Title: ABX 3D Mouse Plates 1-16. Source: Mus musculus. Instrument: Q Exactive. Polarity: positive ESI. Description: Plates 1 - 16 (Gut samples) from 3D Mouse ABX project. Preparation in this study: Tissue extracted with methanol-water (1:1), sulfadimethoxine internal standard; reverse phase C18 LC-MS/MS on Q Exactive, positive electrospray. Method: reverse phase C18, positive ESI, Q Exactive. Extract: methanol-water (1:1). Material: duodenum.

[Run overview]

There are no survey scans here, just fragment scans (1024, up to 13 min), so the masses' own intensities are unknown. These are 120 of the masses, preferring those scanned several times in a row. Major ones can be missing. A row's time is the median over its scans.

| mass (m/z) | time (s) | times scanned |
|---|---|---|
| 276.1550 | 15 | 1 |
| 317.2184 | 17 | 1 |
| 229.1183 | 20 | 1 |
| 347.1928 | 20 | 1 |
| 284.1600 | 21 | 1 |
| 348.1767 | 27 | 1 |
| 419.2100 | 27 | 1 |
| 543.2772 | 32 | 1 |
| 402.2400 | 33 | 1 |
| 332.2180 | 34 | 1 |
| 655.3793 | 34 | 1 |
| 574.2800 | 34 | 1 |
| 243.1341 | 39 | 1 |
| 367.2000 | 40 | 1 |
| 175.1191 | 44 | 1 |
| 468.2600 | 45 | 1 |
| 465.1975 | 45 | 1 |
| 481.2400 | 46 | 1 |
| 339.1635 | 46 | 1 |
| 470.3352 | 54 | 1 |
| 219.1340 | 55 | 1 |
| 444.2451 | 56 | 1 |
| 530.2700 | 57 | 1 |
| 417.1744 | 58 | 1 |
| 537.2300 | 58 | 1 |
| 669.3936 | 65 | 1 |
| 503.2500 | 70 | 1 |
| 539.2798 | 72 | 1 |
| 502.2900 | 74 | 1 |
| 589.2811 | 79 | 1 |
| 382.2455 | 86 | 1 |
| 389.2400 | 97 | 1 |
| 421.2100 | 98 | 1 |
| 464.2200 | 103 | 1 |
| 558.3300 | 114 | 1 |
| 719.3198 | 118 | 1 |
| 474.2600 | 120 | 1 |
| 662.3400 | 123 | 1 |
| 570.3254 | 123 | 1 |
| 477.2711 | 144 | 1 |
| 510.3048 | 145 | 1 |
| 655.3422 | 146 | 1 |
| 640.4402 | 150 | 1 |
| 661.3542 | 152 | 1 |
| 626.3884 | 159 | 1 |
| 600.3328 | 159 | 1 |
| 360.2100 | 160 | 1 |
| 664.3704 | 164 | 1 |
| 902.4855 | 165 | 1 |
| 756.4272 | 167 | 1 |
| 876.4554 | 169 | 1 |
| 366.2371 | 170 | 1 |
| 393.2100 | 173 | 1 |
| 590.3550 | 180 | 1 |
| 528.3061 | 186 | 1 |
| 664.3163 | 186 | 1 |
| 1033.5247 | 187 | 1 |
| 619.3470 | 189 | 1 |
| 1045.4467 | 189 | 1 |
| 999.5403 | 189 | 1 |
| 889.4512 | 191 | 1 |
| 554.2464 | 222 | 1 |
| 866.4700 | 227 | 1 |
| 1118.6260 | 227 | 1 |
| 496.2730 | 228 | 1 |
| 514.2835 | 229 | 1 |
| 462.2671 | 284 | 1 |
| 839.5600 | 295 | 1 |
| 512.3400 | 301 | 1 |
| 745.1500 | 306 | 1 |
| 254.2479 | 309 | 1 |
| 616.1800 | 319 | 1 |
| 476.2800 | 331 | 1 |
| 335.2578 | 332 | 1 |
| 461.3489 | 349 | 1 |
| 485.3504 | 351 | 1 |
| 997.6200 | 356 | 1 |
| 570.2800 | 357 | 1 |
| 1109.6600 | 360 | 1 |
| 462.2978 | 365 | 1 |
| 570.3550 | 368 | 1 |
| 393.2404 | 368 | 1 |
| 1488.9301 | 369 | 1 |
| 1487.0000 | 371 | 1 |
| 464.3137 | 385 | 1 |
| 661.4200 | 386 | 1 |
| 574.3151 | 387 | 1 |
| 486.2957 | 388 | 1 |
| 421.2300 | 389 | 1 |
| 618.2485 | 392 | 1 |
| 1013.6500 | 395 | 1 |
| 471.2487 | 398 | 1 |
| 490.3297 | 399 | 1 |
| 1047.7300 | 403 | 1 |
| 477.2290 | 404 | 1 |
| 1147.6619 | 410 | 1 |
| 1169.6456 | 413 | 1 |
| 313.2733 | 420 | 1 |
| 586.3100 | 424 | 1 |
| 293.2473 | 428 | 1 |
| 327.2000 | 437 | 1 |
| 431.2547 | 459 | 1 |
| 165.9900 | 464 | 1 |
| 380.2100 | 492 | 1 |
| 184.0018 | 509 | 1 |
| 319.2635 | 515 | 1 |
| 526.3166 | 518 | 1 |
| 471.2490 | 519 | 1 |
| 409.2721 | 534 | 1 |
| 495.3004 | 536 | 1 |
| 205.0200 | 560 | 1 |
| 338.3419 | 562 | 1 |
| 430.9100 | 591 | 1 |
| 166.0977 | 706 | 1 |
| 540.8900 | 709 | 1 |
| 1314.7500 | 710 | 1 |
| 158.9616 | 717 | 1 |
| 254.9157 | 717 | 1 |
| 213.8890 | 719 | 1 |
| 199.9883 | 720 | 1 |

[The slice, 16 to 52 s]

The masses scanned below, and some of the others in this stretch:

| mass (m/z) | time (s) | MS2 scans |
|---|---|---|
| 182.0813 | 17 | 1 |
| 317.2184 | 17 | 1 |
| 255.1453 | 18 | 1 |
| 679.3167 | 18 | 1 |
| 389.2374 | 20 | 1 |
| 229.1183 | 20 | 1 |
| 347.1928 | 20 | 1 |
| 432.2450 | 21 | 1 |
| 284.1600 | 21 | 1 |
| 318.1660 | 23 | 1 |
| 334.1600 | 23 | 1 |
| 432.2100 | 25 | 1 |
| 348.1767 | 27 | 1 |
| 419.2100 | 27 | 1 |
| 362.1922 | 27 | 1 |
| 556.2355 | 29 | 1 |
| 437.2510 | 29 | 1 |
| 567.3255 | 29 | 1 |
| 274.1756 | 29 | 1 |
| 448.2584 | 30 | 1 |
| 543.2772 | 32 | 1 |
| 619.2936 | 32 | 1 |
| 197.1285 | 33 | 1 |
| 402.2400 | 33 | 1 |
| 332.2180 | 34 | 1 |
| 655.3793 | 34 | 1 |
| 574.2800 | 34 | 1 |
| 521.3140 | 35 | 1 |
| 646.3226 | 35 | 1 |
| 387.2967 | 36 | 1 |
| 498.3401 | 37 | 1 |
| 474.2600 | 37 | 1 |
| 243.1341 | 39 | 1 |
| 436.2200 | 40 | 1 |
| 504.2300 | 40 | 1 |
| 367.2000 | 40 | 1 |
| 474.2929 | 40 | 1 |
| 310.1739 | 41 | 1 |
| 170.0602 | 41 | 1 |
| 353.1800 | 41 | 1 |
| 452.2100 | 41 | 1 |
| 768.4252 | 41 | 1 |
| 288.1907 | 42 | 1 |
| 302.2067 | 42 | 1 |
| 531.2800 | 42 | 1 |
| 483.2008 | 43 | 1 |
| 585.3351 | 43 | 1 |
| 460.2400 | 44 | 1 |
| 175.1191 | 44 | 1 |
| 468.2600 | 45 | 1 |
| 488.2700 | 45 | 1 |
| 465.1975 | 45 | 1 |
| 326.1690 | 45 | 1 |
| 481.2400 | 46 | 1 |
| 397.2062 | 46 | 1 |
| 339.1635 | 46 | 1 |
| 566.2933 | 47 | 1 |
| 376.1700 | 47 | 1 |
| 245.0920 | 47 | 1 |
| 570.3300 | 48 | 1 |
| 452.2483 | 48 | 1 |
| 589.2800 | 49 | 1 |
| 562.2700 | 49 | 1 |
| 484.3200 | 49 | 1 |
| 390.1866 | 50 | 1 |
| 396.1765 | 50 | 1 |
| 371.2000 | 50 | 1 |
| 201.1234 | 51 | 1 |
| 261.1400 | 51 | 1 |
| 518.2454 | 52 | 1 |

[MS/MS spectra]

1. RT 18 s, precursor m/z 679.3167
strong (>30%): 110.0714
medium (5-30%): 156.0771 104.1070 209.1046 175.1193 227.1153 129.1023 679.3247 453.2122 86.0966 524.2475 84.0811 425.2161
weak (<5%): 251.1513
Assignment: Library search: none. No formula scored well. Small ions: 156.0771 C6H10N3O2+, 110.0714 C5H8N3+, 104.1070 C5H14NO+, 86.0966 C5H12N+, 84.0811 C5H10N+.

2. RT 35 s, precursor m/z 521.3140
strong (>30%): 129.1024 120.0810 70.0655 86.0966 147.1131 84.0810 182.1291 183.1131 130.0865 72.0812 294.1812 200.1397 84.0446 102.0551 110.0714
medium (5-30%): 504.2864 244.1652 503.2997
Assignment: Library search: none. Ranked ion formulas (unconfirmed): C30H41N4O4+, score 0.23. Small ions: 147.1131 C6H15N2O2+, 130.0865 C6H12NO2+, 120.0810 C8H10N+, 110.0714 C5H8N3+, 102.0551 C4H8NO2+, 86.0966 C5H12N+, 84.0810 C5H10N+, 84.0446 C4H6NO+, 72.0812 C4H10N+, 70.0655 C4H8N+.

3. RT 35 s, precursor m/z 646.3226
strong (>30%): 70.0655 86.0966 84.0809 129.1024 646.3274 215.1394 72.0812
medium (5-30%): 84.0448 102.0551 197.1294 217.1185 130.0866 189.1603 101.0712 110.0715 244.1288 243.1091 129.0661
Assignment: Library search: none. No formula scored well. Small ions: 130.0866 C6H12NO2+, 129.0661 C5H9N2O2+, 110.0715 C5H8N3+, 102.0551 C4H8NO2+, 101.0712 C4H9N2O+, 86.0966 C5H12N+, 84.0809 C5H10N+, 84.0448 C4H6NO+, 72.0812 C4H10N+, 70.0655 C4H8N+.

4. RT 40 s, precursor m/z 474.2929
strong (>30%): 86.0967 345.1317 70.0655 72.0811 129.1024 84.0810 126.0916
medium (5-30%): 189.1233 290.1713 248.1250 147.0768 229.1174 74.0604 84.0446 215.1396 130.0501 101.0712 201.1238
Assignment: C21H40N5O7+; most likely C21H39N5O7 as [M+H]+. No structure assigned. Confidence 0.88.
Fragment ions: 70.0655: C4H8N+ | 72.0811: C4H10N+ | 74.0604: C3H8NO+ | 84.0446: C4H6NO+ | 84.0810: C5H10N+ | 86.0967: C5H12N+ | 101.0712: C4H9N2O+ | 126.0916: C7H12NO+ | 130.0501: C5H8NO3+ | 147.0768: C5H11N2O3+ | 189.1233: C8H17N2O3+ | 201.1238: C9H17N2O3+ | 215.1396: C10H19N2O3+ | 229.1174: C8H15N5O3+• | 248.1250: C9H18N3O5+ | 290.1713: C12H24N3O5+ (C9H16N2O2 lost)

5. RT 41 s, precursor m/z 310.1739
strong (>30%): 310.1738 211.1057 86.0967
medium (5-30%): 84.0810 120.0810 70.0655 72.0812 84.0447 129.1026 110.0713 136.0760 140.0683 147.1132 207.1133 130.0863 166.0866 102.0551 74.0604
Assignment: C13H25N3NaO4+; most likely C13H25N3O4 as [M+Na]+. No structure assigned. Confidence 0.74.
Fragment ions: 70.0655: C4H8N+ | 72.0812: C4H10N+ | 74.0604: C3H8NO+ | 84.0447: C4H6NO+ | 84.0810: C5H10N+ | 86.0967: C5H12N+ | 102.0551: C4H8NO2+ | 110.0713: C5H8N3+ | 120.0810: C8H10N+ | 130.0863: C6H12NO2+ (C7H13N2NaO2 lost) | 136.0760: C8H10NO+ | 140.0683: C5H11NNaO2+ (C8H14N2O2 lost) | 147.1132: C6H15N2O2+ (C7H10NNaO2 lost) | 166.0866: C9H12NO2+ | 207.1133: C11H15N2O2+ | 211.1057: C8H16N2NaO3+ (C5H9NO lost) | 310.1738: precursor

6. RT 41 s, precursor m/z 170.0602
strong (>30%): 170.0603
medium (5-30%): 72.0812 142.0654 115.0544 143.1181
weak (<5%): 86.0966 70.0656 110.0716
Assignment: Composition C11H8NO+; not identified further.

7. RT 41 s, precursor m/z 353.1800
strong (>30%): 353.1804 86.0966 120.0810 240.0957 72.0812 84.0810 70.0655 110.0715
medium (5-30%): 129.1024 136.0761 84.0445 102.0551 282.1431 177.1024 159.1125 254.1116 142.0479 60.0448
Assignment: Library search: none. No formula scored well. Small ions: 136.0761 C8H10NO+, 120.0810 C8H10N+, 110.0715 C5H8N3+, 102.0551 C4H8NO2+, 86.0966 C5H12N+, 84.0810 C5H10N+, 84.0445 C4H6NO+, 72.0812 C4H10N+, 70.0655 C4H8N+, 60.0448 C2H6NO+.

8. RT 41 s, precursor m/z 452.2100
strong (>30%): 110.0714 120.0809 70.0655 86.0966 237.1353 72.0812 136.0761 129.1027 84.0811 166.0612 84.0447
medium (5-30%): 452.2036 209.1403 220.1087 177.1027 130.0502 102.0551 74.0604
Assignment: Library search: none. No formula scored well. Small ions: 136.0761 C8H10NO+, 130.0502 C5H8NO3+, 120.0809 C8H10N+, 110.0714 C5H8N3+, 102.0551 C4H8NO2+, 86.0966 C5H12N+, 84.0811 C5H10N+, 84.0447 C4H6NO+, 74.0604 C3H8NO+, 72.0812 C4H10N+, 70.0655 C4H8N+.

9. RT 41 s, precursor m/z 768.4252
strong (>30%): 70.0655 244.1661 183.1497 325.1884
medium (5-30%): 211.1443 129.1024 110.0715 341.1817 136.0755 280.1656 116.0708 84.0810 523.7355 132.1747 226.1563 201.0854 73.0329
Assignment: Tentatively CC(C)CC(NC(=O)C1CCCN1C(=O)C(C)NC(=O)C(N)CCC(=O)O)C(=O)NC(CC(N)=O)C(=O)N1CCCC1C(=O)NC(CCCCN)C(=O)O or a related isomer (C34H57N9O11, [M+H]+). Confidence 0.50. Class: Polypeptides.
Candidates for C34H57N9O11 [M+H]+, with the chance of each: 20% CC(C)CC(NC(=O)C1CCCN1C(=O)C(C)NC(=O)C(N)CCC(=O)O)C(=O)NC(CC(N)=O)C(=O)N1CCCC1C(=O)NC(CCCCN)C(=O)O | 80% none of these
Fragment ions: 70.0655: C4H8N+ | 84.0810: C5H10N+ | 110.0715: C5H8N3+ | 116.0708: C5H10NO2+ | 136.0755: C8H10NO+ | 183.1497: C10H19N2O+ | 211.1443: C11H19N2O2+ | 244.1661: C11H22N3O3+ | 280.1656: C14H22N3O3+

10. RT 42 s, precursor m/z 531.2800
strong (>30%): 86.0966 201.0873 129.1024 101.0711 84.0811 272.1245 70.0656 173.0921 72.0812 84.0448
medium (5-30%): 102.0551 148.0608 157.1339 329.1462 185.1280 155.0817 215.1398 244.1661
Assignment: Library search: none. No formula scored well. Small ions: 173.0921 C7H13N2O3+, 157.1339 C8H17N2O+, 155.0817 C7H11N2O2+, 148.0608 C5H10NO4+, 102.0551 C4H8NO2+, 101.0711 C4H9N2O+, 86.0966 C5H12N+, 84.0811 C5H10N+, 84.0448 C4H6NO+, 72.0812 C4H10N+, 70.0656 C4H8N+.

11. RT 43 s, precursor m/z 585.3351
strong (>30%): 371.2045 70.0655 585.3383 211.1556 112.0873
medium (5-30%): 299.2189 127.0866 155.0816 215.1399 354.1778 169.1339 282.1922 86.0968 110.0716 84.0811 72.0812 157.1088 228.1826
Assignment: C25H45N8O8+; most likely C25H44N8O8 as [M+H]+. No structure assigned. Confidence 0.82. Class: Polypeptides.
Fragment ions: 70.0655: C4H8N+ | 72.0812: C4H10N+ | 84.0811: C5H10N+ | 86.0968: C5H12N+ | 110.0716: C5H8N3+ | 112.0873: C5H10N3+ | 127.0866: C6H11N2O+ | 155.0816: C7H11N2O2+ | 157.1088: C6H13N4O+ | 169.1339: C9H17N2O+ | 211.1556: C10H19N4O+ | 215.1399: C10H19N2O3+ | 228.1826: C10H22N5O+ | 299.2189: C13H27N6O2+ | 354.1778: C15H24N5O5+ | 371.2045: C15H27N6O5+ | 585.3383: precursor

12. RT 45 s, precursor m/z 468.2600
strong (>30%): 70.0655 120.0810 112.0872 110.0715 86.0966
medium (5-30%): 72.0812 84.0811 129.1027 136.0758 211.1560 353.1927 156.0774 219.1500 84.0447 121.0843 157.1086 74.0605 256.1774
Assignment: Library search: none. No formula scored well. Small ions: 157.1086 C6H13N4O+, 156.0774 C6H10N3O2+, 136.0758 C8H10NO+, 120.0810 C8H10N+, 112.0872 C5H10N3+, 110.0715 C5H8N3+, 86.0966 C5H12N+, 84.0811 C5H10N+, 84.0447 C4H6NO+, 74.0605 C3H8NO+, 72.0812 C4H10N+, 70.0655 C4H8N+.

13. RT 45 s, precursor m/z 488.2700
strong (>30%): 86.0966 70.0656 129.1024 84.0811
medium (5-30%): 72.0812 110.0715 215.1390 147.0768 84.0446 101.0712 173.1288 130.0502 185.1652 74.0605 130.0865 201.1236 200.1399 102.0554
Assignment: Ion formula probably C21H38N5O8+. Confidence 0.68.
Fragment ions: 70.0656: C4H8N+ | 72.0812: C4H10N+ | 74.0605: C3H8NO+ | 84.0446: C4H6NO+ | 84.0811: C5H10N+ | 86.0966: C5H12N+ | 101.0712: C4H9N2O+ | 102.0554: C4H8NO2+ | 110.0715: C5H8N3+ | 130.0502: C5H8NO3+ | 130.0865: C6H12NO2+ | 147.0768: C5H11N2O3+ | 173.1288: C8H17N2O2+ | 185.1652: C10H21N2O+ | 200.1399: C9H18N3O2+ | 201.1236: C9H17N2O3+ | 215.1390: C10H19N2O3+

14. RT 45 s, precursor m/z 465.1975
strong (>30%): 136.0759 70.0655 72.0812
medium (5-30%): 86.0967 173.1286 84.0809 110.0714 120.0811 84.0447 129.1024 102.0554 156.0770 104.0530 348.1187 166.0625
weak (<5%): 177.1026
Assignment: Ion formula probably C19H30N4NaO8+. This ion alone may not settle the call. Confidence 0.56.
Fragment ions: 70.0655: C4H8N+ | 72.0812: C4H10N+ | 84.0447: C4H6NO+ | 84.0809: C5H10N+ | 86.0967: C5H12N+ | 102.0554: C4H8NO2+ | 110.0714: C5H8N3+ | 120.0811: C8H10N+ | 136.0759: C8H10NO+ | 156.0770: C6H10N3O2+ | 166.0625: C10H9NNa+ | 173.1286: C8H17N2O2+ | 177.1026: C10H13N2O+ | 348.1187: C16H18N3O6+

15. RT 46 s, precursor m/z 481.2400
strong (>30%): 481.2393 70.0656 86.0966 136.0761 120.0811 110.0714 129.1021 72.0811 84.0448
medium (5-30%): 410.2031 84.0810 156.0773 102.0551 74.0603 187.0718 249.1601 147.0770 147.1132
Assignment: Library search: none. No formula scored well. Small ions: 156.0773 C6H10N3O2+, 147.1132 C6H15N2O2+, 147.0770 C5H11N2O3+, 136.0761 C8H10NO+, 120.0811 C8H10N+, 110.0714 C5H8N3+, 102.0551 C4H8NO2+, 86.0966 C5H12N+, 84.0810 C5H10N+, 84.0448 C4H6NO+, 74.0603 C3H8NO+, 72.0811 C4H10N+, 70.0656 C4H8N+.

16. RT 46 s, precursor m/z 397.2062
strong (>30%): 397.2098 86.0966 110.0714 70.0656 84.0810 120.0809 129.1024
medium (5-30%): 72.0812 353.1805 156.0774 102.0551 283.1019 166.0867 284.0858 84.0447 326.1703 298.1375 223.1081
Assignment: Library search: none. No formula scored well. Small ions: 166.0867 C9H12NO2+, 156.0774 C6H10N3O2+, 120.0809 C8H10N+, 110.0714 C5H8N3+, 102.0551 C4H8NO2+, 86.0966 C5H12N+, 84.0810 C5H10N+, 84.0447 C4H6NO+, 72.0812 C4H10N+, 70.0656 C4H8N+.

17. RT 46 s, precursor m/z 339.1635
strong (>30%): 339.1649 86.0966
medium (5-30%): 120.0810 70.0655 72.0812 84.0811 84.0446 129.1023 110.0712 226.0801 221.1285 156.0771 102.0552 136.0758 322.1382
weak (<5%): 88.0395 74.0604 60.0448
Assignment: Ion formula probably C13H24N4NaO5+. Confidence 0.53.
Fragment ions: 60.0448: C2H6NO+ | 70.0655: C4H8N+ | 72.0812: C4H10N+ | 74.0604: C3H8NO+ | 84.0446: C4H6NO+ | 84.0811: C5H10N+ | 86.0966: C5H12N+ | 88.0395: C3H6NO2+ | 102.0552: C4H8NO2+ | 110.0712: C5H8N3+ | 120.0810: C8H10N+ | 136.0758: C8H10NO+ | 156.0771: C6H10N3O2+ (C7H14NNaO3 lost) | 221.1285: C12H17N2O2+ | 226.0801: C7H13N3NaO4+ (C6H11NO lost) | 322.1382: C13H21N3NaO5+ (NH3 lost) | 339.1649: precursor

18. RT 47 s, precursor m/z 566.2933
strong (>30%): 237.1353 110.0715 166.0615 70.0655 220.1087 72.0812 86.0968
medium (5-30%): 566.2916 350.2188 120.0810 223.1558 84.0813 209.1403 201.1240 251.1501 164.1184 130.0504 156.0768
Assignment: Ion formula probably C25H40N7O8+. This scan alone may not settle the call. Confidence 0.73.
Fragment ions: 70.0655: C4H8N+ | 72.0812: C4H10N+ | 84.0813: C5H10N+ | 86.0968: C5H12N+ | 110.0715: C5H8N3+ | 120.0810: C8H10N+ | 130.0504: C5H8NO3+ | 156.0768: C6H10N3O2+ | 164.1184: C9H14N3+ | 166.0615: C7H8N3O2+ | 201.1240: C9H17N2O3+ | 209.1403: C10H17N4O+ | 220.1087: C11H14N3O2+ | 223.1558: C11H19N4O+ | 237.1353: C11H17N4O2+ | 566.2916: precursor

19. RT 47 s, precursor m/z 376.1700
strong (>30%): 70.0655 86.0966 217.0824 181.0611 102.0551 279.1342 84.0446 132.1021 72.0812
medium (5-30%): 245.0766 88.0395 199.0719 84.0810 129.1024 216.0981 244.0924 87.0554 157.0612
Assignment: C15H26N3O8+; most likely C15H25N3O8 as [M+H]+. No structure assigned. Confidence 0.95. Class: Polypeptides.
Candidates for C15H25N3O8 [M+H]+, with the chance of each: 12% Asp-Glu-Ile, CCC(C)C(NC(=O)C(CCC(=O)O)NC(=O)C(N)CC(=O)O)C(=O)O | 10% Asp-Glu-Leu, CC(C)CC(NC(=O)C(CCC(=O)O)NC(=O)C(N)CC(=O)O)C(=O)O | 3% Glu-Asp-Leu, CC(C)CC(NC(=O)C(CC(=O)O)NC(=O)C(N)CCC(=O)O)C(=O)O | 75% none of these
Fragment ions: 70.0655: C4H8N+ | 72.0812: C4H10N+ | 84.0446: C4H6NO+ | 84.0810: C5H10N+ | 86.0966: C5H12N+ | 87.0554: C3H7N2O+ | 88.0395: C3H6NO2+ | 102.0551: C4H8NO2+ | 132.1021: C6H14NO2+ | 157.0612: C6H9N2O3+ | 181.0611: C8H9N2O3+ (C7H17NO5 lost) | 199.0719: C8H11N2O4+ (C7H15NO4 lost) | 216.0981: C8H14N3O4+ (C7H12O4 lost) | 217.0824: C8H13N2O5+ (C7H13NO3 lost) | 244.0924: C9H14N3O5+ (C6H12O3 lost) | 245.0766: C9H13N2O6+ (C6H13NO2 lost) | 279.1342: C14H19N2O4+

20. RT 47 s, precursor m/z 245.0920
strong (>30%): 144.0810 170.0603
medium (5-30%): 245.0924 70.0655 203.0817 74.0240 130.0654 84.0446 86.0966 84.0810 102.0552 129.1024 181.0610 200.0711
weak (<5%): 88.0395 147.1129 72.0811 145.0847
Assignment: Ion formula probably C13H13N2O3+. This scan alone may not settle the call. Confidence 0.82.
Candidates for C13H12N2O3 [M+H]+, with the chance of each: 9% 2-[2-(1H-indol-3-yl)-4-oxoazetidin-1-yl]acetic acid, O=C(O)CN1C(=O)CC1c1c[nH]c2ccccc12 | 6% O=Cn1c2c(c3ccccc31)CC(C(=O)O)NC2 | 85% none of these
Fragment ions: 70.0655: C4H8N+ (C9H5NO3 lost) | 74.0240: C2H4NO2+ (C11H9NO lost) | 84.0446: C4H6NO+ (C9H7NO2 lost) | 88.0395: C3H6NO2+ (C10H7NO lost) | 102.0552: C4H8NO2+ (C9H5NO lost) | 130.0654: C9H8N+ (C4H5NO3 lost) | 144.0810: C10H10N+ (C3H3NO3 lost) | 170.0603: C11H8NO+ (C2H5NO2 lost) | 181.0610: C8H9N2O3+ (C5H4 lost) | 200.0711: C12H10NO2+ (CH3NO lost) | 203.0817: C11H11N2O2+ (C2H2O lost) | 245.0924: precursor

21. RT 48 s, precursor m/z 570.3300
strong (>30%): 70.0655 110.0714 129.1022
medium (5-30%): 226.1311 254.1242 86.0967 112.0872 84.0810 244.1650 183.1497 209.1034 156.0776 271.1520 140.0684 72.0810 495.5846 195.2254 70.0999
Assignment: Ion formula probably C29H48NO10+. This spectrum alone may not be enough to confirm it.

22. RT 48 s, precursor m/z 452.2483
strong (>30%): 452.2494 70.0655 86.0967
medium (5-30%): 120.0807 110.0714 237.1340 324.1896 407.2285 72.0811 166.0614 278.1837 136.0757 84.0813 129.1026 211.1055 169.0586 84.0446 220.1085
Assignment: C19H35N5NaO6+; most likely C19H35N5O6 as [M+Na]+. No structure assigned. Confidence 0.74.
Fragment ions: 70.0655: C4H8N+ | 72.0811: C4H10N+ | 84.0446: C4H6NO+ | 84.0813: C5H10N+ | 86.0967: C5H12N+ | 110.0714: C5H8N3+ | 120.0807: C8H10N+ | 136.0757: C8H10NO+ | 166.0614: C7H8N3O2+ | 169.0586: C5H10N2NaO3+ | 211.1055: C8H16N2NaO3+ | 220.1085: C11H14N3O2+ | 324.1896: C14H27N3NaO4+ (C5H8N2O2 lost) | 407.2285: C18H32N4NaO5+ (CH3NO lost) | 452.2494: precursor

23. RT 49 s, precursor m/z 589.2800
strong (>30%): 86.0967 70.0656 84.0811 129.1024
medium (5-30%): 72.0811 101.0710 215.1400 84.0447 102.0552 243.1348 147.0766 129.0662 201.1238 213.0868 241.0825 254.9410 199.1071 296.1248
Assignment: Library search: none. No formula scored well. Small ions: 147.0766 C5H11N2O3+, 129.0662 C5H9N2O2+, 102.0552 C4H8NO2+, 101.0710 C4H9N2O+, 86.0967 C5H12N+, 84.0811 C5H10N+, 84.0447 C4H6NO+, 72.0811 C4H10N+, 70.0656 C4H8N+.

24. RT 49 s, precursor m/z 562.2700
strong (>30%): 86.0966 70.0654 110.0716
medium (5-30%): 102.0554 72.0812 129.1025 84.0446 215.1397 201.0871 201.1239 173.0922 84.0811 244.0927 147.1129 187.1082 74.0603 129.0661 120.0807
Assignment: Ion formula probably C23H40N5O11+. This ion alone may not settle the call. Confidence 0.73.
Fragment ions: 70.0654: C4H8N+ | 72.0812: C4H10N+ | 74.0603: C3H8NO+ | 84.0446: C4H6NO+ | 84.0811: C5H10N+ | 86.0966: C5H12N+ | 102.0554: C4H8NO2+ | 110.0716: C5H8N3+ | 120.0807: C8H10N+ | 129.0661: C5H9N2O2+ | 147.1129: C6H15N2O2+ | 173.0922: C7H13N2O3+ | 187.1082: C8H15N2O3+ | 201.0871: C8H13N2O4+ | 201.1239: C9H17N2O3+ | 215.1397: C10H19N2O3+ | 244.0927: C9H14N3O5+

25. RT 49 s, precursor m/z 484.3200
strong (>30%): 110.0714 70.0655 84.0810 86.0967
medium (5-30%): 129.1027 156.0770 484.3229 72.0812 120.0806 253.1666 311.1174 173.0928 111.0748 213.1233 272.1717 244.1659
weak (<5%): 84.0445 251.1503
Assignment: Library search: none. No formula scored well. Small ions: 173.0928 C7H13N2O3+, 156.0770 C6H10N3O2+, 120.0806 C8H10N+, 110.0714 C5H8N3+, 86.0967 C5H12N+, 84.0810 C5H10N+, 72.0812 C4H10N+, 70.0655 C4H8N+.

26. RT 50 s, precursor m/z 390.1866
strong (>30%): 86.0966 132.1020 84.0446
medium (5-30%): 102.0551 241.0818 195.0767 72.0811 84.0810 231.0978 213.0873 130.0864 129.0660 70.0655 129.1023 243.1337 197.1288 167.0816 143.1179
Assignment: Tentatively Glu-Glu-Ile, CCC(C)C(NC(=O)C(CCC(=O)O)NC(=O)C(N)CCC(=O)O)C(=O)O or a related isomer (C16H27N3O8, [M+H]+). Confidence 0.51. Class: Polypeptides.
Candidates for C16H27N3O8 [M+H]+, with the chance of each: 12% Glu-Glu-Ile, CCC(C)C(NC(=O)C(CCC(=O)O)NC(=O)C(N)CCC(=O)O)C(=O)O | 8% Glu-Glu-Leu, CC(C)CC(NC(=O)C(CCC(=O)O)NC(=O)C(N)CCC(=O)O)C(=O)O | 80% none of these
Fragment ions: 70.0655: C4H8N+ | 72.0811: C4H10N+ | 84.0446: C4H6NO+ | 84.0810: C5H10N+ | 86.0966: C5H12N+ | 102.0551: C4H8NO2+ | 129.0660: C5H9N2O2+ | 130.0864: C6H12NO2+ | 132.1020: C6H14NO2+ | 143.1179: C7H15N2O+ | 167.0816: C8H11N2O2+ | 195.0767: C9H11N2O3+ (C7H17NO5 lost) | 197.1288: C10H17N2O2+ (C6H11NO6 lost) | 213.0873: C9H13N2O4+ (C7H15NO4 lost) | 231.0978: C9H15N2O5+ (C7H13NO3 lost) | 241.0818: C10H13N2O5+ (C6H15NO3 lost) | 243.1337: C11H19N2O4+ (C5H9NO4 lost)

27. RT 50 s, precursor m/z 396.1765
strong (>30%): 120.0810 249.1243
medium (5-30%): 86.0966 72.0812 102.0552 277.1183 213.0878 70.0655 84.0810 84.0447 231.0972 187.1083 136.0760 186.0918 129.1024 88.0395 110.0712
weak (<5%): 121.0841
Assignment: Tentatively Phe-Glu-Thr, CC(O)C(NC(=O)C(CCC(=O)O)NC(=O)C(N)Cc1ccccc1)C(=O)O or a related isomer (C18H25N3O7, [M+H]+). Confidence 0.52.
Candidates for C18H25N3O7 [M+H]+, with the chance of each: 40% Phe-Glu-Thr, CC(O)C(NC(=O)C(CCC(=O)O)NC(=O)C(N)Cc1ccccc1)C(=O)O | 20% Glu-Phe-Thr, CC(O)C(NC(=O)C(Cc1ccccc1)NC(=O)C(N)CCC(=O)O)C(=O)O | 40% none of these
Fragment ions: 70.0655: C4H8N+ | 72.0812: C4H10N+ | 84.0447: C4H6NO+ | 84.0810: C5H10N+ | 86.0966: C5H12N+ | 88.0395: C3H6NO2+ | 102.0552: C4H8NO2+ | 110.0712: C5H8N3+ | 120.0810: C8H10N+ | 136.0760: C8H10NO+ | 186.0918: C12H12NO+ | 187.1083: C8H15N2O3+ | 213.0878: C9H13N2O4+ (C9H13NO3 lost) | 231.0972: C9H15N2O5+ (C9H11NO2 lost) | 249.1243: C13H17N2O3+ (C5H9NO4 lost) | 277.1183: C14H17N2O4+ (C4H9NO3 lost)

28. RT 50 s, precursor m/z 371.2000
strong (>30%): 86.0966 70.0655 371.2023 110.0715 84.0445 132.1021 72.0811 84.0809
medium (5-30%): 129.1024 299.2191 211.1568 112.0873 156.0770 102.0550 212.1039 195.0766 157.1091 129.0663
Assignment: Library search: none. No formula scored well. Small ions: 156.0770 C6H10N3O2+, 132.1021 C6H14NO2+, 129.0663 C5H9N2O2+, 112.0873 C5H10N3+, 110.0715 C5H8N3+, 102.0550 C4H8NO2+, 86.0966 C5H12N+, 84.0809 C5H10N+, 84.0445 C4H6NO+, 72.0811 C4H10N+, 70.0655 C4H8N+.

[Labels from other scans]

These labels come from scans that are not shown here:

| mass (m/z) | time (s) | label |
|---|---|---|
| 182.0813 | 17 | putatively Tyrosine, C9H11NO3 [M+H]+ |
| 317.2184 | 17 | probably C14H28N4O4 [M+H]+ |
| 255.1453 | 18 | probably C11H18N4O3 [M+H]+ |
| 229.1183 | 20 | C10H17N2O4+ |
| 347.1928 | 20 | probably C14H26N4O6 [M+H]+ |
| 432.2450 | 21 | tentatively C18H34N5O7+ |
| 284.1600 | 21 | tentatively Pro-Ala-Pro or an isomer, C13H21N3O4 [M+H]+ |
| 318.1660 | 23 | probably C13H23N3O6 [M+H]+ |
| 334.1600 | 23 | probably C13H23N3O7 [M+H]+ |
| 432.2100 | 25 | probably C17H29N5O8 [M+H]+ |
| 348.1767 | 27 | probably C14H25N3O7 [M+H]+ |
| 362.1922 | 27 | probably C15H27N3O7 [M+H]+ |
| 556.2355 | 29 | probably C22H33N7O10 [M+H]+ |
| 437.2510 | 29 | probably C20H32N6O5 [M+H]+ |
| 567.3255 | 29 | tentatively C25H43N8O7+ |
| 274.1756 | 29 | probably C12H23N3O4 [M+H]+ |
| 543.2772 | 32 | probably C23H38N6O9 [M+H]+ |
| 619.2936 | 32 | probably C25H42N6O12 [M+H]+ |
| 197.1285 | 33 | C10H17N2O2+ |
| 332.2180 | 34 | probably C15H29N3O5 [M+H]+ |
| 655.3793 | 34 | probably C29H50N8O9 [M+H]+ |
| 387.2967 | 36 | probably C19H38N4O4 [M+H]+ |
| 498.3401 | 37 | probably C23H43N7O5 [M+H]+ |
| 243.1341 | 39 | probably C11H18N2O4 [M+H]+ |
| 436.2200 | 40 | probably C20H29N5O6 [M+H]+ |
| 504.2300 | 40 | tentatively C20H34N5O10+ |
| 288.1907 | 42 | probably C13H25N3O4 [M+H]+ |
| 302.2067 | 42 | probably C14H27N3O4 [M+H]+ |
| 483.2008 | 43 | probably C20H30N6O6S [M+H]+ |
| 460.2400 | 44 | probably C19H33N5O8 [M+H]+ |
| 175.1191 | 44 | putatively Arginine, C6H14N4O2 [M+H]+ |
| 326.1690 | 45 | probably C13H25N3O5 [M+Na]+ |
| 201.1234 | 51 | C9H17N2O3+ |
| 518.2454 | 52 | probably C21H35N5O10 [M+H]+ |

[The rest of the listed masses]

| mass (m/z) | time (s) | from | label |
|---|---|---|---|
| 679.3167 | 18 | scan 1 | unassigned |
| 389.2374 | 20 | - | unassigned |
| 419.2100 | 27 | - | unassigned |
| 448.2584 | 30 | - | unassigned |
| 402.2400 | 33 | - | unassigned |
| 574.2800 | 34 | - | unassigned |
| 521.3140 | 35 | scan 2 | unassigned |
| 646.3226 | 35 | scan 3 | unassigned |
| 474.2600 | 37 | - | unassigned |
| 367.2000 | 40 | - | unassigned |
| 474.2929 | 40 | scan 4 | probably C21H39N5O7 [M+H]+ |
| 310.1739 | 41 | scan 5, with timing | probably [M+Na]+ of the molecule that gives 288.1907 (C13H25N3O4) |
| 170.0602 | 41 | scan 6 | probably C11H8NO+ |
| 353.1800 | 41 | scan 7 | unassigned |
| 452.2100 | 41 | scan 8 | unassigned |
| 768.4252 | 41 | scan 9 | tentatively CC(C)CC(NC(=O)C1CCCN1C(=O)C(C)NC(=O)C(N)CCC(=O)O)C(=O)NC(CC(N)=O)C(=O)N1CCCC1C(=O)NC(CCCCN)C(=O)O or an isomer, C34H57N9O11 [M+H]+ |
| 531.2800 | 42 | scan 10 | unassigned |
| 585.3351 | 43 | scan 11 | probably C25H44N8O8 [M+H]+ |
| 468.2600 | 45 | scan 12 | unassigned |
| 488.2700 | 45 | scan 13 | tentatively C21H38N5O8+ |
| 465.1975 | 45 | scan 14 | tentatively C19H30N4NaO8+ |
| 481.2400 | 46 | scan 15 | unassigned |
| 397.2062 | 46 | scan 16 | unassigned |
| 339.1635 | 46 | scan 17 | tentatively C13H24N4NaO5+ |
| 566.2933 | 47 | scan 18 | tentatively C25H40N7O8+ |
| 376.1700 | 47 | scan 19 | probably C15H25N3O8 [M+H]+ |
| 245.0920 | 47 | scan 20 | tentatively C13H13N2O3+ |
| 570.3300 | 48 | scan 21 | tentatively C29H48NO10+ |
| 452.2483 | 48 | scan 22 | probably C19H35N5O6 [M+Na]+ |
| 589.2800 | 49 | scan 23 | unassigned |
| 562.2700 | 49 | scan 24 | tentatively C23H40N5O11+ |
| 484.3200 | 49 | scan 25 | unassigned |
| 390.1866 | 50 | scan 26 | tentatively Glu-Glu-Ile or an isomer, C16H27N3O8 [M+H]+ |
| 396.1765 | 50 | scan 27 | tentatively Phe-Glu-Thr or an isomer, C18H25N3O7 [M+H]+ |
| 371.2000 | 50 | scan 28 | unassigned |
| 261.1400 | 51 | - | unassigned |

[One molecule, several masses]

- At 42 s, 2 masses probably come from one molecule, C13H25N3O4: 288.1907 [M+H]+ and 310.1739 [M+Na]+.